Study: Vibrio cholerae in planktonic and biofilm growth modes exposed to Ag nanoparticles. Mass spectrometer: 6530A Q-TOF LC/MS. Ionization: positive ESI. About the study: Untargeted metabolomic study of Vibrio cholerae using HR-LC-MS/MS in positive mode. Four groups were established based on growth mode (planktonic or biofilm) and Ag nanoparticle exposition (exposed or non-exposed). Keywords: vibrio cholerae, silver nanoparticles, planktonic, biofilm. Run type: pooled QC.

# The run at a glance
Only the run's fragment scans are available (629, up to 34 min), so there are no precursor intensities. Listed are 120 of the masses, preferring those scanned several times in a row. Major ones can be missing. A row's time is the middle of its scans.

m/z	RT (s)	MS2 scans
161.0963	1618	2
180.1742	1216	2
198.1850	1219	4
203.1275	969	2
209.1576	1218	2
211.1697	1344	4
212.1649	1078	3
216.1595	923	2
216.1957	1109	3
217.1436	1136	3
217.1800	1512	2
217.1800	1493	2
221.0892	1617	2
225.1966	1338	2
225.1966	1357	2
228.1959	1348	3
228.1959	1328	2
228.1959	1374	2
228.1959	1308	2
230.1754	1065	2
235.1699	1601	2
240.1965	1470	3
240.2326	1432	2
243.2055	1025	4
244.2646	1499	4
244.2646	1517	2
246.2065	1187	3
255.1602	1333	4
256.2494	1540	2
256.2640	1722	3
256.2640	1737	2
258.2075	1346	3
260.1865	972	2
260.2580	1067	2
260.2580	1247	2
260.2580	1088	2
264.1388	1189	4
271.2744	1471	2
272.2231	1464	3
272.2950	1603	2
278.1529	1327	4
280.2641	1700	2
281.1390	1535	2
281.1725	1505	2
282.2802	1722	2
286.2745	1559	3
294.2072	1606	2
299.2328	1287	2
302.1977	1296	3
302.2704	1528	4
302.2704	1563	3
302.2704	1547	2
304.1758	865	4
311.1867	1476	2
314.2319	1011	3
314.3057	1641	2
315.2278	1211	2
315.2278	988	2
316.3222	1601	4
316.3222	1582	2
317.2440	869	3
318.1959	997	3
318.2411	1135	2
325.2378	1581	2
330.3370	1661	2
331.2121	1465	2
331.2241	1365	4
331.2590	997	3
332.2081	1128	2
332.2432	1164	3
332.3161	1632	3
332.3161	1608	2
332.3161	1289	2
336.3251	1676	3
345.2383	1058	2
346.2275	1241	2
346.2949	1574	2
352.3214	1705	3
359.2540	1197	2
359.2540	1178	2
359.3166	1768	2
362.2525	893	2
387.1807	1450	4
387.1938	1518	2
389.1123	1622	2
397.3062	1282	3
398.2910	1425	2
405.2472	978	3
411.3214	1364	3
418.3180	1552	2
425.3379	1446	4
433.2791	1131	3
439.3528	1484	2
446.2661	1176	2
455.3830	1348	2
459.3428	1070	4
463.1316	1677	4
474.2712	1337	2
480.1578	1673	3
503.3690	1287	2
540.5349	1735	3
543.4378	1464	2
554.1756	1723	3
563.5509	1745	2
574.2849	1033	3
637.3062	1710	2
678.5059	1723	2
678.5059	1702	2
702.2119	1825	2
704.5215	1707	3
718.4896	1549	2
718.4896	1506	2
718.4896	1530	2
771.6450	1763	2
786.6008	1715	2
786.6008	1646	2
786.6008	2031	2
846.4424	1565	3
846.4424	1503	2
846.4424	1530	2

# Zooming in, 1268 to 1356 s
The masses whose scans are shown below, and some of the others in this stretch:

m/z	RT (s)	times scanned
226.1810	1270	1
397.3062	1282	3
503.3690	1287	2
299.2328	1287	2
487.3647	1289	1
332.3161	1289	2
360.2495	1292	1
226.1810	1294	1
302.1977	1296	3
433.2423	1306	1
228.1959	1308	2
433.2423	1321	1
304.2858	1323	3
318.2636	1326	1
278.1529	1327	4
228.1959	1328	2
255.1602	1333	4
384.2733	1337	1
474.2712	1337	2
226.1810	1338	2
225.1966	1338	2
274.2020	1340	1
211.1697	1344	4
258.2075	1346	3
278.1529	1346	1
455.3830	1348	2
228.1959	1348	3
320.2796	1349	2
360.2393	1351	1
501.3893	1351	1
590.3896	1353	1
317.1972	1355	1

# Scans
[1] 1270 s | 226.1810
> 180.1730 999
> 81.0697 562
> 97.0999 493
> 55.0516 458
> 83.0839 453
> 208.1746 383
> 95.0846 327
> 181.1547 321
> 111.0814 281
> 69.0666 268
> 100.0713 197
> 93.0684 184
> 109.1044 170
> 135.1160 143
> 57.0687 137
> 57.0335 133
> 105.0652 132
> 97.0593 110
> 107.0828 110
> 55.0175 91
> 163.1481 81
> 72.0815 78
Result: Composition C13H24NO2+; not identified further. Estimated probability 1.00.
Peak assignments: 55.0175: C3H3O+; 57.0335: C3H5O+; 57.0687: C4H9+; 72.0815: C4H10N+; 81.0697: C6H9+; 93.0684: C7H9+; 95.0846: C7H11+; 97.0999: C7H13+; 111.0814: C7H11O+; 135.1160: C10H15+ (C3H9NO2 lost); 163.1481: C12H19+ (CH5NO2 lost); 180.1730: C12H22N+ (CH2O2 lost)

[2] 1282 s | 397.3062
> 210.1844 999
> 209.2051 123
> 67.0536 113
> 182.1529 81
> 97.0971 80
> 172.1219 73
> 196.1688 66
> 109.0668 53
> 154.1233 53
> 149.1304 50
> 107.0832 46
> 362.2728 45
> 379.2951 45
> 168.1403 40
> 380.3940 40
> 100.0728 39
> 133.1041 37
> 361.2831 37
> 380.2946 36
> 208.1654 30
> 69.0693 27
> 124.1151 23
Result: Composition C22H41N2O4+; not identified further. Estimated probability 0.90.
Peak assignments: 67.0536: C5H7+; 154.1233: C9H16NO+; 182.1529: C11H20NO+; 196.1688: C12H22NO+; 210.1844: C13H24NO+; 379.2951: C22H39N2O3+ (H2O lost)
Chance of each structure: 2-[[(Z)-13-(heptanoylamino)tridec-8-enoyl]amino]acetic acid, CCCCCCC(=O)NCCCCC=CCCCCCCC(=O)NCC(=O)O as [M+H]+ (15%); (2,5-dioxopyrrolidin-1-yl) (Z)-octadec-9-enoate, CCCCCCCCC=CCCCCCCCC(=O)ON1C(=O)CCC1=O as [M+NH4]+ (3%); none of these (82%)

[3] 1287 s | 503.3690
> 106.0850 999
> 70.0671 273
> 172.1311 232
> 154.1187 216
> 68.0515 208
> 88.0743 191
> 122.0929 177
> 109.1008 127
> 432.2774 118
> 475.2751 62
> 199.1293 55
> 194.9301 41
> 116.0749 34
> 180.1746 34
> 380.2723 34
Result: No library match. No formula scored well. Low-mass fragments fit 109.1008 C8H13+, 106.0850 C4H12NO2+, 88.0743 C4H10NO+.

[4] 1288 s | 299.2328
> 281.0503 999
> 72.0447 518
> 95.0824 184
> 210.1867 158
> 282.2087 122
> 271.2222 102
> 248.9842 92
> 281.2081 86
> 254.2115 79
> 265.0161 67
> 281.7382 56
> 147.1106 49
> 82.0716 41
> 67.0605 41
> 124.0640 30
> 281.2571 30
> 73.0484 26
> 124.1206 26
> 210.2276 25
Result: Best ion formula, uncertain: C16H31N2O3+. A better scan would help confirm this. Much of the strong signal is not assigned to this ion.

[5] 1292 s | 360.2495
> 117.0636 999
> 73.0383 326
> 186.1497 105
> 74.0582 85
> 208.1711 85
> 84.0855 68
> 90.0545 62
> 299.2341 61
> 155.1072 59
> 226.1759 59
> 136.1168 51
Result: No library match. No formula scored well. Low-mass fragments fit 155.1072 C9H15O2+, 90.0545 C3H8NO2+, 73.0383 C2H5N2O+.

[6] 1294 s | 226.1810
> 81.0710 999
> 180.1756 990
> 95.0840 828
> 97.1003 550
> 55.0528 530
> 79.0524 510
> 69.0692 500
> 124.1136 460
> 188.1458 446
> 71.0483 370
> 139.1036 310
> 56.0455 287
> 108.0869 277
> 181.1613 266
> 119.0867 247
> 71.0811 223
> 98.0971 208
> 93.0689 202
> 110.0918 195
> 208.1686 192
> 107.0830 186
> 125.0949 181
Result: Composition C13H24NO2+; not identified further. May be an in-source fragment.

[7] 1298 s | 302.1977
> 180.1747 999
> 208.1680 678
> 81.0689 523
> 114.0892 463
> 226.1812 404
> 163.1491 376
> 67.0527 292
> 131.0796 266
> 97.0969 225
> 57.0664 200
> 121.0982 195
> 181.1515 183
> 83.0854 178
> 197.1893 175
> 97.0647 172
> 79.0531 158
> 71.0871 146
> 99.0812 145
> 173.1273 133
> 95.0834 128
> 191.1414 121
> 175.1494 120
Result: Composition C15H28NO5+; not identified further. A better scan would help confirm this. Estimated probability 0.94.
Peak assignments: 79.0531: C6H7+; 81.0689: C6H9+; 83.0854: C6H11+; 97.0647: C6H9O+; 99.0812: C6H11O+; 180.1747: C12H22N+; 191.1414: C13H19O+; 197.1893: C13H25O+; 208.1680: C13H22NO+ (C2H6O4 lost); 226.1812: C13H24NO2+ (C2H4O3 lost)
Chance of each structure for C15H27NO5 [M+H]+: O=C(O)CCCCCCCCCCCC(=O)NCC(=O)O (in silico) (17%); none of these (83%)

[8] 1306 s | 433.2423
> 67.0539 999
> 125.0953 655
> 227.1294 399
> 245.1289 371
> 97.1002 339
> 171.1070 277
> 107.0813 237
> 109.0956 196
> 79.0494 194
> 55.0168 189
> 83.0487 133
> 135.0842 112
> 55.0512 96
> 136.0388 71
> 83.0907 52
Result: Best ion formula, uncertain: C21H37O9+. A better scan would help confirm this. Estimated probability 0.51.
Peak assignments: 55.0168: C3H3O+; 67.0539: C5H7+; 83.0487: C5H7O+; 97.1002: C7H13+; 125.0953: C8H13O+

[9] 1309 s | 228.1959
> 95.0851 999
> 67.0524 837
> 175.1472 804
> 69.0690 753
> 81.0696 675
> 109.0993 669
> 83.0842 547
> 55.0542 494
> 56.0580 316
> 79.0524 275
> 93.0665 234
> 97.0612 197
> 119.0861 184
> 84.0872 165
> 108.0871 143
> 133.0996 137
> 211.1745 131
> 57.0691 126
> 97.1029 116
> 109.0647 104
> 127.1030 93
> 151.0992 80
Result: Composition C13H26NO2+; not identified further. Estimated probability 1.00.
Peak assignments: 55.0542: C4H7+; 57.0691: C4H9+; 69.0690: C5H9+; 81.0696: C6H9+; 83.0842: C6H11+; 95.0851: C7H11+; 109.0647: C7H9O+; 119.0861: C9H11+; 133.0996: C10H13+; 175.1472: C13H19+ (2 H2O + NH3 lost)

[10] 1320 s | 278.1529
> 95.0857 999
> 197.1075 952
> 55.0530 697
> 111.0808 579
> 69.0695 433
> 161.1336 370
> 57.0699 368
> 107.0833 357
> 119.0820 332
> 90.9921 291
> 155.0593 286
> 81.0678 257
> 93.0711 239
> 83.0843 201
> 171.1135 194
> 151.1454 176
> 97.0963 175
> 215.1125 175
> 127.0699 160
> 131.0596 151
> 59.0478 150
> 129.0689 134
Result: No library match. Ranked ion formulas (unconfirmed): C12H25NO4P+, score 0.24. Low-mass fragments fit 95.0857 C7H11+, 83.0843 C6H11+, 69.0695 C5H9+, 59.0478 C3H7O+, 57.0699 C4H9+, 55.0530 C4H7+.

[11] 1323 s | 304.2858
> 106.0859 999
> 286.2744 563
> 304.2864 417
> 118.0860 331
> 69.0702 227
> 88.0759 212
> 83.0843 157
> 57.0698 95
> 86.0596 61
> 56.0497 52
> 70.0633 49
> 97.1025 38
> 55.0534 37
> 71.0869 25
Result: Ion C17H38NO3+, likely [M+H]+ of C17H37NO3; structure open. Estimated probability 0.94. Class: Organonitrogen compounds.
Peak assignments: 56.0497: C3H6N+; 57.0698: C4H9+; 69.0702: C5H9+; 83.0843: C6H11+; 86.0596: C4H8NO+; 88.0759: C4H10NO+; 106.0859: C4H12NO2+; 118.0860: C5H12NO2+; 286.2744: C17H36NO2+ (H2O lost); 304.2864: C17H38NO3+ (precursor)
Chance of each structure for C17H37NO3 [M+H]+: CCCCCCCCCCCC(O)CN(CCO)CCO (in silico) (14%); CCCCCCCCCC(O)CCCN(CCO)CCO (in silico) (3%); none of these (83%)

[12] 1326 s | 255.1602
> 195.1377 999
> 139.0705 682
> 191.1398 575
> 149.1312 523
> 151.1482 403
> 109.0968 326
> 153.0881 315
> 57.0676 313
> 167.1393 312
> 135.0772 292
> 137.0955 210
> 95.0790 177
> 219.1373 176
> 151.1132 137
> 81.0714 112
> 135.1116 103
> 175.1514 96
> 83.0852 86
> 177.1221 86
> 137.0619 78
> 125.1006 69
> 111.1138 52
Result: Best ion formula, uncertain: C14H23O4+. A better scan would help confirm this. Much of the strong signal is not assigned to this ion.

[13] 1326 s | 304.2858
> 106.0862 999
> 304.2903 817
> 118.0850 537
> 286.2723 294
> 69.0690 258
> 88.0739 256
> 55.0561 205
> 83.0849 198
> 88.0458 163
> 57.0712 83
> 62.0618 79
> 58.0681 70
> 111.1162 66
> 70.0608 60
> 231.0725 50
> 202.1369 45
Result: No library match. Ranked ion formulas (unconfirmed): C17H38NO3+, score 0.87. If right, neutral C17H37NO3, [M+H]+. If C17H38NO3+: assigned ions: 286.2723 C17H36NO2+, 118.0850 C5H12NO2+, 111.1162 C8H15+, 106.0862 C4H12NO2+, 83.0849 C6H11+, 69.0690 C5H9+. Mass differences fit H2O to 286.2723.

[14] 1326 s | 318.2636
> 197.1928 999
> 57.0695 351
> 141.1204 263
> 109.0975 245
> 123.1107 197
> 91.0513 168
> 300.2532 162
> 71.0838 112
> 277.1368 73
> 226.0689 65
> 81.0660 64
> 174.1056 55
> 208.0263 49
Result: Best ion formula, uncertain: C17H36NO4+. Much of the strong signal is not assigned to this ion.

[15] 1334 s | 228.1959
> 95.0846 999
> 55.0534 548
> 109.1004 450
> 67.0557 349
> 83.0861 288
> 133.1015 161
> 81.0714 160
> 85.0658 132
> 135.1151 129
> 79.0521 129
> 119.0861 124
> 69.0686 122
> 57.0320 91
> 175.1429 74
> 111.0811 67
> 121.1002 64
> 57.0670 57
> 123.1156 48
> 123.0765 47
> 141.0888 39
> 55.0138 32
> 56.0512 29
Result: Composition C13H26NO2+; not identified further. Estimated probability 1.00.
Peak assignments: 55.0534: C4H7+; 69.0686: C5H9+; 83.0861: C6H11+; 85.0658: C5H9O+; 95.0846: C7H11+; 109.1004: C8H13+; 111.0811: C7H11O+; 119.0861: C9H11+; 121.1002: C9H13+; 123.1156: C9H15+; 133.1015: C10H13+

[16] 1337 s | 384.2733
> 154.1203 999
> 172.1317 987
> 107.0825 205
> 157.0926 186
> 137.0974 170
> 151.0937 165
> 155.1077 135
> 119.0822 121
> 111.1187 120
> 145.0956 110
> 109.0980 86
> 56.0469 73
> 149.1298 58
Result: Best ion formula, uncertain: C21H38NO5+. A better scan would help confirm this. Much of the strong signal is not assigned to this ion.

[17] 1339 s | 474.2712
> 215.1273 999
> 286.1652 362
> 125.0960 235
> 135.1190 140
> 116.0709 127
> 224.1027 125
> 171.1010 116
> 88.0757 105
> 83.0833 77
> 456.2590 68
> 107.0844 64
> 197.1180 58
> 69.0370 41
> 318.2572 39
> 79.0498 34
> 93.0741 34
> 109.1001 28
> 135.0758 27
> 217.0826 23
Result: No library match. No formula scored well. Low-mass fragments fit 116.0709 C5H10NO2+, 88.0757 C4H10NO+.

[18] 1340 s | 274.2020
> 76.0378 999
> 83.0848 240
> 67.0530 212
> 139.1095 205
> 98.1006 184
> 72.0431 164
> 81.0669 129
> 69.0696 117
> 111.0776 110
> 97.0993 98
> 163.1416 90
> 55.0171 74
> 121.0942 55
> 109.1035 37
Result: Ion C14H28NO4+, likely [M+H]+ of C14H27NO4; structure open. Estimated probability 0.93. Class: Carboxylic acids and derivatives.
Peak assignments: 55.0171: C3H3O+; 67.0530: C5H7+; 69.0696: C5H9+; 72.0431: C3H6NO+; 76.0378: C2H6NO2+; 83.0848: C6H11+
Chance of each structure for C14H27NO4 [M+H]+: 2-(12-hydroxydodecanoylamino)acetic acid, O=C(O)CNC(=O)CCCCCCCCCCCO (26%); 2-(9-hydroxydodecanoylamino)acetic acid, CCCC(O)CCCCCCCC(=O)NCC(=O)O (22%); 2-(10-hydroxydodecanoylamino)acetic acid, CCC(O)CCCCCCCCC(=O)NCC(=O)O (21%); 2-(11-hydroxydodecanoylamino)acetic acid, CC(O)CCCCCCCCCC(=O)NCC(=O)O (17%); none of these (14%)

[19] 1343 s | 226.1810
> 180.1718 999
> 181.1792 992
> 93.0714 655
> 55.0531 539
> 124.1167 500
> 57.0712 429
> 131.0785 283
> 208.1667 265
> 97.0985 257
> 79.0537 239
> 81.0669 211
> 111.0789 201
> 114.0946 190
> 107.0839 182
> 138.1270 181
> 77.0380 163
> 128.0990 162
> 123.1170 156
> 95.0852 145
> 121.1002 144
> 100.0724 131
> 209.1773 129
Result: Composition C13H24NO2+; not identified further. Much of the strong signal is not assigned to this ion.

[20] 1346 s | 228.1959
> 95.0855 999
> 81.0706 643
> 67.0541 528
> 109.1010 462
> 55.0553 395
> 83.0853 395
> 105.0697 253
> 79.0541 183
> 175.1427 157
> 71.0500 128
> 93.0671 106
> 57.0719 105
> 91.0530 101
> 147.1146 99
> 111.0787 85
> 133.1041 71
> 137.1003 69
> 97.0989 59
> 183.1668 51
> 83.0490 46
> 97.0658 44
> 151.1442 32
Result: Composition C13H26NO2+; not identified further. Estimated probability 1.00.
Peak assignments: 55.0553: C4H7+; 67.0541: C5H7+; 71.0500: C4H7O+; 79.0541: C6H7+; 81.0706: C6H9+; 83.0490: C5H7O+; 83.0853: C6H11+; 91.0530: C7H7+; 95.0855: C7H11+; 97.0658: C6H9O+; 105.0697: C8H9+; 109.1010: C8H13+

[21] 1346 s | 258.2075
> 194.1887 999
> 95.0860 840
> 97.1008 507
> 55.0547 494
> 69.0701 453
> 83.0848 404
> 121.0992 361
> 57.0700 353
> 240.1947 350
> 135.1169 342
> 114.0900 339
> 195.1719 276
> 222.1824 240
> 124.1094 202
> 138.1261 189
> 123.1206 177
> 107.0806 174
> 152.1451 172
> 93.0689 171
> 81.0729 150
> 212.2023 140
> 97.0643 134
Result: Ion C14H28NO3+, likely [M+H]+ of C14H27NO3; structure open. Estimated probability 0.99.
Peak assignments: 55.0547: C4H7+; 57.0700: C4H9+; 69.0701: C5H9+; 83.0848: C6H11+; 93.0689: C7H9+; 95.0860: C7H11+; 97.0643: C6H9O+; 97.1008: C7H13+; 114.0900: C6H12NO+; 135.1169: C10H15+; 138.1261: C9H16N+; 194.1887: C13H24N+ (CH2O2 + H2O lost); 240.1947: C14H26NO2+ (H2O lost)

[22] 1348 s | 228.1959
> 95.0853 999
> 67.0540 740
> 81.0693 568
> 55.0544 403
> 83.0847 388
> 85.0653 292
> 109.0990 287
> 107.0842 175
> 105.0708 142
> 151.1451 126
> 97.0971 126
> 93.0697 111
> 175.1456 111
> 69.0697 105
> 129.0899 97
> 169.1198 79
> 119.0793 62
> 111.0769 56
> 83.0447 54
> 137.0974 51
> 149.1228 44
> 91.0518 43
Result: Composition C13H26NO2+; not identified further. Estimated probability 1.00.
Peak assignments: 55.0544: C4H7+; 67.0540: C5H7+; 69.0697: C5H9+; 81.0693: C6H9+; 83.0847: C6H11+; 85.0653: C5H9O+; 93.0697: C7H9+; 95.0853: C7H11+; 105.0708: C8H9+; 107.0842: C8H11+; 129.0899: C7H13O2+ (C6H13N lost)

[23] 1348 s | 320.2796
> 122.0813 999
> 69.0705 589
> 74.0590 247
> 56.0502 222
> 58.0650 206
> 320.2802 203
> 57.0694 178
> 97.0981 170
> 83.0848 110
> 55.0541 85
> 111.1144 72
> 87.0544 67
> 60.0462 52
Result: Composition C17H38NO4+; not identified further. Estimated probability 0.97.
Peak assignments: 55.0541: C4H7+; 56.0502: C3H6N+; 57.0694: C4H9+; 58.0650: C3H8N+; 69.0705: C5H9+; 74.0590: C3H8NO+; 83.0848: C6H11+; 122.0813: C4H12NO3+; 320.2802: C17H38NO4+ (precursor)

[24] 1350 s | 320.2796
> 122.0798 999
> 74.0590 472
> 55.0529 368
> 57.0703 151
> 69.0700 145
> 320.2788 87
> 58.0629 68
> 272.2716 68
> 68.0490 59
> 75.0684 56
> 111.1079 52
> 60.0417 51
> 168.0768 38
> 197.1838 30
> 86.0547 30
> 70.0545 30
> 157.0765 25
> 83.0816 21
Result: Composition C17H38NO4+; not identified further. Estimated probability 0.97.
Peak assignments: 55.0529: C4H7+; 57.0703: C4H9+; 68.0490: C4H6N+; 69.0700: C5H9+; 74.0590: C3H8NO+; 122.0798: C4H12NO3+; 320.2788: C17H38NO4+ (precursor)

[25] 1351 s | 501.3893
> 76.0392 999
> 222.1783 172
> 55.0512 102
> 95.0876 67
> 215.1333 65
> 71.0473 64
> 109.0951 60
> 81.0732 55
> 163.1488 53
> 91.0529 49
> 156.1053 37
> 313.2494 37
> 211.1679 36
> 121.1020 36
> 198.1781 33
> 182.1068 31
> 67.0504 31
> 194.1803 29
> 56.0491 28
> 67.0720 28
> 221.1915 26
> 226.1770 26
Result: Best ion formula, uncertain: C27H53N2O6+. Estimated probability 0.56.
Peak assignments: 76.0392: C2H6NO2+; 91.0529: C7H7+; 163.1488: C12H19+

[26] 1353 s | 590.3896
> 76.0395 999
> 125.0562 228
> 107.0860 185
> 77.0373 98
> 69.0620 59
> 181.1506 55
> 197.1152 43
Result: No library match. No formula scored well. Low-mass fragments fit 107.0860 C8H11+, 76.0395 C2H6NO2+.

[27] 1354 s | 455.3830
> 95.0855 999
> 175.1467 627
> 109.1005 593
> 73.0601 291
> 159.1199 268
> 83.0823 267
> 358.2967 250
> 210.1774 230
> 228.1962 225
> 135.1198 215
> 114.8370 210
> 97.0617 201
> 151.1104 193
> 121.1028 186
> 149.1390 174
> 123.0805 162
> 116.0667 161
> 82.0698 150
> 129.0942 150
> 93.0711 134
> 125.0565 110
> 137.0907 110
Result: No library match. No formula scored well. Low-mass fragments fit 149.1390 C5H17N4O+, 109.1005 C8H13+, 95.0855 C7H11+.

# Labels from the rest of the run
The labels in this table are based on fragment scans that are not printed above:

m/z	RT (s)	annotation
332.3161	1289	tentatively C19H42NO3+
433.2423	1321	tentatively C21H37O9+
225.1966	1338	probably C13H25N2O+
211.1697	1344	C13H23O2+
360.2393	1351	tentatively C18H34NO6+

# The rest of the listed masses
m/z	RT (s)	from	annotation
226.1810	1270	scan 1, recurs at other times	C13H24NO2+ (perhaps background, or a peak's tail)
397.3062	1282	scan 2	C22H41N2O4+
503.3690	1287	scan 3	no label
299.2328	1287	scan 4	tentatively C16H31N2O3+ (the spectrum may be mixed)
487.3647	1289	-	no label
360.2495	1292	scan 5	no label
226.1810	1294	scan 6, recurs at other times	probably C13H24NO2+ (perhaps background, or a peak's tail)
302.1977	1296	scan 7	probably C15H28NO5+
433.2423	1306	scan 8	tentatively C21H37O9+
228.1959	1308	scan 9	C13H26NO2+
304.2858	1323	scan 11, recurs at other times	probably C17H37NO3 [M+H]+ (perhaps background, or a peak's tail)
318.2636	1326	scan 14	tentatively C17H36NO4+ (the spectrum may be mixed)
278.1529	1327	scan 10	no label
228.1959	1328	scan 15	C13H26NO2+
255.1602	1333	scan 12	tentatively C14H23O4+ (the spectrum may be mixed)
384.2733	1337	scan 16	tentatively C21H38NO5+ (the spectrum may be mixed)
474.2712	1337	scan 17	no label
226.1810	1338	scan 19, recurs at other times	probably C13H24NO2+ (the spectrum may be mixed) (perhaps background, or a peak's tail)
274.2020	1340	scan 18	probably C14H27NO4 [M+H]+
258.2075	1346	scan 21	probably C14H27NO3 [M+H]+
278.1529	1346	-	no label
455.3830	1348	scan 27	no label
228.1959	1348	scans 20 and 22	C13H26NO2+
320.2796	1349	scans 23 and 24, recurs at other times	C17H38NO4+ (perhaps background, or a peak's tail)
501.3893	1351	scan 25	tentatively C27H53N2O6+
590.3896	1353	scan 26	no label
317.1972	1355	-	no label